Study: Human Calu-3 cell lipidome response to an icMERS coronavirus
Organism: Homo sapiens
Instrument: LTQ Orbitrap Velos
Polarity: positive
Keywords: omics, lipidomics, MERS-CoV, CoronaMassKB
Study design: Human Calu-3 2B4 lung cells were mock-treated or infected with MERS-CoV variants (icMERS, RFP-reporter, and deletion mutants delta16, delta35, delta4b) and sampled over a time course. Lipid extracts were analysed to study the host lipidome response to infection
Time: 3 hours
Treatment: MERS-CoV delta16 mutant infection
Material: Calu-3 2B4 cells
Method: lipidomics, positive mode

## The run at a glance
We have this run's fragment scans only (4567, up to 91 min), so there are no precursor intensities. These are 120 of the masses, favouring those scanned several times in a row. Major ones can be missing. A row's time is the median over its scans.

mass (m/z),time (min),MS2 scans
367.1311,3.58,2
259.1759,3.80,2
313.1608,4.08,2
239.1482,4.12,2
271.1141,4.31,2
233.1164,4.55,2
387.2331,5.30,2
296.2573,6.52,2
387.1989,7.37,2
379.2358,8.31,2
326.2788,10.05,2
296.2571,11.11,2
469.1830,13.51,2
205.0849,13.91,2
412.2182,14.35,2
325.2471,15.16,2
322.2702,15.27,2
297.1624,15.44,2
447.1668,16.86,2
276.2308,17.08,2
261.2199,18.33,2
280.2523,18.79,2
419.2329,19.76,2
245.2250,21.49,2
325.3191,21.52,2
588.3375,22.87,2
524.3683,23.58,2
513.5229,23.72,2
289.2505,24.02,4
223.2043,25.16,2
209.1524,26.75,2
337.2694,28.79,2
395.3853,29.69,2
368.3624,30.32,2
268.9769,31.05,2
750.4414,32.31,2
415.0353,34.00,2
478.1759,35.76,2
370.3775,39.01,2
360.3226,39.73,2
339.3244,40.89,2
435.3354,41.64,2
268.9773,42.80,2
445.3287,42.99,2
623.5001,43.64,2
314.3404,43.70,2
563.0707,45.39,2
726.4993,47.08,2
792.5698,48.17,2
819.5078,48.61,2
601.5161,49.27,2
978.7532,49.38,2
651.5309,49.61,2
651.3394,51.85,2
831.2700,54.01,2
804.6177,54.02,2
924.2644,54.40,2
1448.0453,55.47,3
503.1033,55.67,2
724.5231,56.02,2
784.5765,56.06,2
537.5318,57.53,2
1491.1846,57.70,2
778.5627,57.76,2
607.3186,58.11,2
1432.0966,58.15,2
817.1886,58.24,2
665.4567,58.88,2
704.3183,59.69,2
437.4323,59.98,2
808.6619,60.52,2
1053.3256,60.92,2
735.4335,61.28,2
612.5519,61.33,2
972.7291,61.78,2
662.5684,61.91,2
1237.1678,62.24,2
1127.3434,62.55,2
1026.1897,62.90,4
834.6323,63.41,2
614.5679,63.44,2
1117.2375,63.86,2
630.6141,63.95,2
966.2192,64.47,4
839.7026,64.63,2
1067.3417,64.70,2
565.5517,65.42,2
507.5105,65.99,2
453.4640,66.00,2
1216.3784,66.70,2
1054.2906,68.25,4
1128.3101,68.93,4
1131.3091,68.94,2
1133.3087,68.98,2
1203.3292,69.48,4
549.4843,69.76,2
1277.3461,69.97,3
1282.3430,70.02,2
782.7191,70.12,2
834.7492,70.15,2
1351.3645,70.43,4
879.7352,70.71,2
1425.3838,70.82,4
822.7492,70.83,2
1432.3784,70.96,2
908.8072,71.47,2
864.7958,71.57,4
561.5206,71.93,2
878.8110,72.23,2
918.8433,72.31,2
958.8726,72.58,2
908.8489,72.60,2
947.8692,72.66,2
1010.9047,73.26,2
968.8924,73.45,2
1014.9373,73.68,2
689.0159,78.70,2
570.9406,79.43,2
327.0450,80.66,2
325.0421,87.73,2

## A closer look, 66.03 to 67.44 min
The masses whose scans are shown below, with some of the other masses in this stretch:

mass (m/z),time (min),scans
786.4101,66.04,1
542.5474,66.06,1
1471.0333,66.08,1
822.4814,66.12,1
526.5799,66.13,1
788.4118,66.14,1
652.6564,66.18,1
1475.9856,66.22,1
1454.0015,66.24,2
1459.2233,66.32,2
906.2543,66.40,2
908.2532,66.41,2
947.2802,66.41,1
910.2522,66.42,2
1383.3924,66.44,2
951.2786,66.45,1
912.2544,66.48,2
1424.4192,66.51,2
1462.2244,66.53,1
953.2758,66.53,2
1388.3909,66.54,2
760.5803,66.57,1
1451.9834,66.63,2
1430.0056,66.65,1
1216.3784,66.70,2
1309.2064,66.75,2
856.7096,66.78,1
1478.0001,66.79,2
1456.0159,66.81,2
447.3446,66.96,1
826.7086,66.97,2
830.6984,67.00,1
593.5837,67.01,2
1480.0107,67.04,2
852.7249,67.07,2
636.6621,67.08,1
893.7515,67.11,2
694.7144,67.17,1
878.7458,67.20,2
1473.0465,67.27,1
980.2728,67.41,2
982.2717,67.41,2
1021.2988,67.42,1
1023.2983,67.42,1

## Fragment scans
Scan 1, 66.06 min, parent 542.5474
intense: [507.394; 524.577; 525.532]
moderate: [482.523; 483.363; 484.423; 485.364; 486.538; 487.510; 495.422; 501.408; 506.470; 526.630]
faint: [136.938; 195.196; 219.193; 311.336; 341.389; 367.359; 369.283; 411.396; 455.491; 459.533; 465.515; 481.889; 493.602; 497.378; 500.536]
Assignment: Tentative composition C34H72NO3+. A better scan would help confirm this. Much of the strong signal is not assigned to this ion.

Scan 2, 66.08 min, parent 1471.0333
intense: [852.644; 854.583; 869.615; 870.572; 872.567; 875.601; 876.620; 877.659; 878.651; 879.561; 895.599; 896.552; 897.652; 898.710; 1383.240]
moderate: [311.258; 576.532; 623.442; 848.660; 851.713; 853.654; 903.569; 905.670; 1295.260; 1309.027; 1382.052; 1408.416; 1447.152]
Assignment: Tentative composition C81H150NO17P2+. A better scan would help confirm this. Much of the strong signal is not assigned to this ion.

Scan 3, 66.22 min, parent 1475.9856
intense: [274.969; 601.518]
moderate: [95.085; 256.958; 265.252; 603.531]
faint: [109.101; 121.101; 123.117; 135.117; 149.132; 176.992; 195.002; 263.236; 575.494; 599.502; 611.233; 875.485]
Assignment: Tentative composition C81H146NaO17P2+. (p = 0.71).
Peak assignments: 95.085 C7H11+; 256.958 C3H8NaO8P2+; 263.236 C18H31O+; 265.252 C18H33O+; 274.969 C3H10NaO9P2+

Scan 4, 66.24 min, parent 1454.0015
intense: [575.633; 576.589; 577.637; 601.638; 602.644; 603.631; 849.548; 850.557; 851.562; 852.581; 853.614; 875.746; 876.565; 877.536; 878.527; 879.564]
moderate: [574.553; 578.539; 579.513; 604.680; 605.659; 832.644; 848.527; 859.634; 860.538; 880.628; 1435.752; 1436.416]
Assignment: Tentative composition C81H147O17P2+. Another ion of the same compound would help confirm this. Much of the strong signal is not assigned to this ion.

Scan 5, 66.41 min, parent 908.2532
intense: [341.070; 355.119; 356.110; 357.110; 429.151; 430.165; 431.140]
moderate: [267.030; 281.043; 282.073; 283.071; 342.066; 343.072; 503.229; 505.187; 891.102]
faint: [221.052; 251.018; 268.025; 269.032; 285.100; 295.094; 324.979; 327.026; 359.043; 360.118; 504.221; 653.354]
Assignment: Likely siloxane background ion. A better scan would help confirm this. (p = 0.93)

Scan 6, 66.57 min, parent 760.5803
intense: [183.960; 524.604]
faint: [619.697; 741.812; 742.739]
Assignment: Tentative composition C42H83NO8P+. A better scan would help confirm this. Much of the strong signal is not assigned to this ion.

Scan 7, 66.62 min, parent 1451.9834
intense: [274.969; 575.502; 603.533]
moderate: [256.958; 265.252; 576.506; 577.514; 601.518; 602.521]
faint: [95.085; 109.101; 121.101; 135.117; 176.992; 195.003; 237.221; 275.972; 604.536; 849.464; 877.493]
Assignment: Likely formula C79H146O17P2 ([M+Na]+, ion C79H146NaO17P2+). (p = 0.78). Class: Glycerophospholipids.
Peak assignments: 95.085 C7H11+; 176.992 C3H7NaO5P+; 256.958 C3H8NaO8P2+; 265.252 C18H33O+; 274.969 C3H10NaO9P2+

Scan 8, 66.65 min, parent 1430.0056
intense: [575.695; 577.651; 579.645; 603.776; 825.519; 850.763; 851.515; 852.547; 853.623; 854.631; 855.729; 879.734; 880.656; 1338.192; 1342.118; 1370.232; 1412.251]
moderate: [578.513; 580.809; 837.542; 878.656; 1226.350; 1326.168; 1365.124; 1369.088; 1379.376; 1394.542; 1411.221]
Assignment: Appears at about the same time as scan 7, and the two masses fit one molecule, C79H146O17P2, as [M+Na]+ there and [M+H]+ here. That would make the ion C79H147O17P2+.

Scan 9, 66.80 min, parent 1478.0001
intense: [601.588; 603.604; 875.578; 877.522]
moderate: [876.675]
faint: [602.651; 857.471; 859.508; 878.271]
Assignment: Tentative composition C81H148NaO17P2+. A better scan would help confirm this. Much of the strong signal is not assigned to this ion.

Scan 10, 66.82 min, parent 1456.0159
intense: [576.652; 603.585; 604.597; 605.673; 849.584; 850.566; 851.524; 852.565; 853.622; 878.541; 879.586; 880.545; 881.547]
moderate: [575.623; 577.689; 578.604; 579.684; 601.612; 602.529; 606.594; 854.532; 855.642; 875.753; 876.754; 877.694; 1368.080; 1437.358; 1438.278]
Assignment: Tentative composition C81H149O17P2+. Another ion of the same compound would help confirm this. Much of the strong signal is not assigned to this ion.

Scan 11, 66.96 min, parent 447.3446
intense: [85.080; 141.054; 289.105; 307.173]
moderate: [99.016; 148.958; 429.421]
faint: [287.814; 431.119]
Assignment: Tentative composition C28H47O4+. Much of the strong signal is not assigned to this ion.

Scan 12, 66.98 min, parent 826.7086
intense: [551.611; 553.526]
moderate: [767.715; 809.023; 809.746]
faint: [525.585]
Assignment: Tentative composition C49H96NO8+.
Peak assignments: 551.611 C38H79O+

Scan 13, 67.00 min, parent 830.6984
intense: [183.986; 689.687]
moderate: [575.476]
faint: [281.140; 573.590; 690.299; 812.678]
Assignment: Tentative composition C48H97NO7P+. A better scan would help confirm this.

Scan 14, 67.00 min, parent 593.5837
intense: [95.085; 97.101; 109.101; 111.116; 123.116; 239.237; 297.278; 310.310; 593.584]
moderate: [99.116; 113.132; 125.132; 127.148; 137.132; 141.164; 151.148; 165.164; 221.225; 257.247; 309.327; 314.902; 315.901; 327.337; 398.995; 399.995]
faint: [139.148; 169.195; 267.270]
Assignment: Tentative composition C39H77O3+. A better scan would help confirm this. (p = 0.68).
Peak assignments: 95.085 C7H11+; 97.101 C7H13+; 99.116 C7H15+; 109.101 C8H13+; 111.116 C8H15+; 113.132 C8H17+; 123.116 C9H15+; 125.132 C9H17+; 127.148 C9H19+; 137.132 C10H17+; 139.148 C10H19+; 141.164 C10H21+; 151.148 C11H19+; 165.164 C12H21+; 169.195 C12H25+; 221.225 C16H29+; 239.237 C16H31O+; 257.247 C16H33O2+; 297.278 C19H37O2+; 593.584 precursor

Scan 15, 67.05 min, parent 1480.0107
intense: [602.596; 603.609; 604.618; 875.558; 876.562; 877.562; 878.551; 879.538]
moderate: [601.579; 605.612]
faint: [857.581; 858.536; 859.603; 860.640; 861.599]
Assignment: Tentative composition C81H148NaO17P2+. The selected precursor is its M+2 isotope peak.

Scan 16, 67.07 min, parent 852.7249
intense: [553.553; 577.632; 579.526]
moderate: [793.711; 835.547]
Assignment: Tentative composition C51H98NO8+. A better scan would help confirm this.

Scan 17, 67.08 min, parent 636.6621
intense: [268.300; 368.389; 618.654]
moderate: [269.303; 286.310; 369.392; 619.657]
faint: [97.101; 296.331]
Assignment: Tentatively N-[(2S,3R)-3-hydroxyoctadecan-2-yl]tetracosanamide, CCCCCCCCCCCCCCCCCCCCCCCC(=O)NC(C)C(O)CCCCCCCCCCCCCCC or a related isomer (C42H85NO2, [M+H]+). (p = 0.51).
Peak assignments: 268.300 C18H38N+; 286.310 C18H40NO+; 368.389 C24H50NO+; 618.654 C42H84NO+ (loss of H2O)

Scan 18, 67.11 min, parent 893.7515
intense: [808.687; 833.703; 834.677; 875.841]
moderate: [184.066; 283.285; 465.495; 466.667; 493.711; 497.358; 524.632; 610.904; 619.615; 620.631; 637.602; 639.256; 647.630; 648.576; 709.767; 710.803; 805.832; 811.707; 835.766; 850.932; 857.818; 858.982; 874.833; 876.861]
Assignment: Tentative composition C53H101N2O8+. Another ion of the same compound would help confirm this.

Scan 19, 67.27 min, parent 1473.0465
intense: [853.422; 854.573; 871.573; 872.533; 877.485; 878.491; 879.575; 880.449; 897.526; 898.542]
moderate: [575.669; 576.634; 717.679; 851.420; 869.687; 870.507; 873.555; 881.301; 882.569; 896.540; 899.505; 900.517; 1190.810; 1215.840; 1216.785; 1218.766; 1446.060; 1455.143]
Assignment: Tentative composition C81H152NO17P2+. Much of the strong signal is not assigned to this ion.

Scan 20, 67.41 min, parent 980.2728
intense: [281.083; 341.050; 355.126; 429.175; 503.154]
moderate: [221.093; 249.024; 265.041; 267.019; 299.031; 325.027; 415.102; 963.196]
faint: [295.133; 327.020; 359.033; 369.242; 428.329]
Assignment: Likely siloxane background ion. A better scan would help confirm this. (p = 0.93)

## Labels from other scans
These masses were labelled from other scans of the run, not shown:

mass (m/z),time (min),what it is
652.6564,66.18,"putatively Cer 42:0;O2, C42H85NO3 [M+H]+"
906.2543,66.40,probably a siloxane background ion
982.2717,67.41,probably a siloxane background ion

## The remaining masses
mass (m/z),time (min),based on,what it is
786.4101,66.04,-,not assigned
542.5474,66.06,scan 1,tentatively C34H72NO3+ (the spectrum may be mixed)
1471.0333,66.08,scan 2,tentatively C81H150NO17P2+ (the spectrum may be mixed)
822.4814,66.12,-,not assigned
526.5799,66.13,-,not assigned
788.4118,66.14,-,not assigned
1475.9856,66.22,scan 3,tentatively C81H146NaO17P2+
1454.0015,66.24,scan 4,tentatively C81H147O17P2+ (the spectrum may be mixed)
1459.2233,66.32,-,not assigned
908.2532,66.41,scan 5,probably a siloxane background ion
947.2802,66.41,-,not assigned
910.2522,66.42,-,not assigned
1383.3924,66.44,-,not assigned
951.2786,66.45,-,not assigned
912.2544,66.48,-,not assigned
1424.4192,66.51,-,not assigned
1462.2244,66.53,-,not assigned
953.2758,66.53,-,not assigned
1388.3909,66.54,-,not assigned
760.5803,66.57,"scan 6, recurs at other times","tentatively C42H83NO8P+ (the spectrum may be mixed) (perhaps background, or a peak's tail)"
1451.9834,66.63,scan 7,probably C79H146O17P2 [M+Na]+
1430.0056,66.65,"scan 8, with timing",probably [M+H]+ of the molecule that gives 1451.9834 (C79H146O17P2)
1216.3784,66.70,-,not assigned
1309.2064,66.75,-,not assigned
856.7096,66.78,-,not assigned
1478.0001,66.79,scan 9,tentatively C81H148NaO17P2+ (the spectrum may be mixed)
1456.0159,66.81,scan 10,tentatively C81H149O17P2+ (the spectrum may be mixed)
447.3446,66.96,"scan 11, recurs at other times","tentatively C28H47O4+ (the spectrum may be mixed) (perhaps background, or a peak's tail)"
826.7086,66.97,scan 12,tentatively C49H96NO8+
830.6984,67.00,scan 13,tentatively C48H97NO7P+
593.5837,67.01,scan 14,tentatively C39H77O3+
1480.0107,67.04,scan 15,perhaps an isotope peak of C81H148NaO17P2+
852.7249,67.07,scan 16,tentatively C51H98NO8+
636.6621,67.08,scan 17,"tentatively N-[(2S,3R)-3-hydroxyoctadecan-2-yl]tetracosanamide or an isomer, C42H85NO2 [M+H]+"
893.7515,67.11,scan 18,tentatively C53H101N2O8+
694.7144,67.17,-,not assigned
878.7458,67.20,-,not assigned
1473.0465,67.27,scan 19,tentatively C81H152NO17P2+ (the spectrum may be mixed)
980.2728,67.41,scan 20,probably a siloxane background ion
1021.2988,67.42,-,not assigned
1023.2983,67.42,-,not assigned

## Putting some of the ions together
- At 66.63 min, 2 masses probably come from one molecule, C79H146O17P2: 1451.9834 [M+Na]+ and 1430.0056 [M+H]+.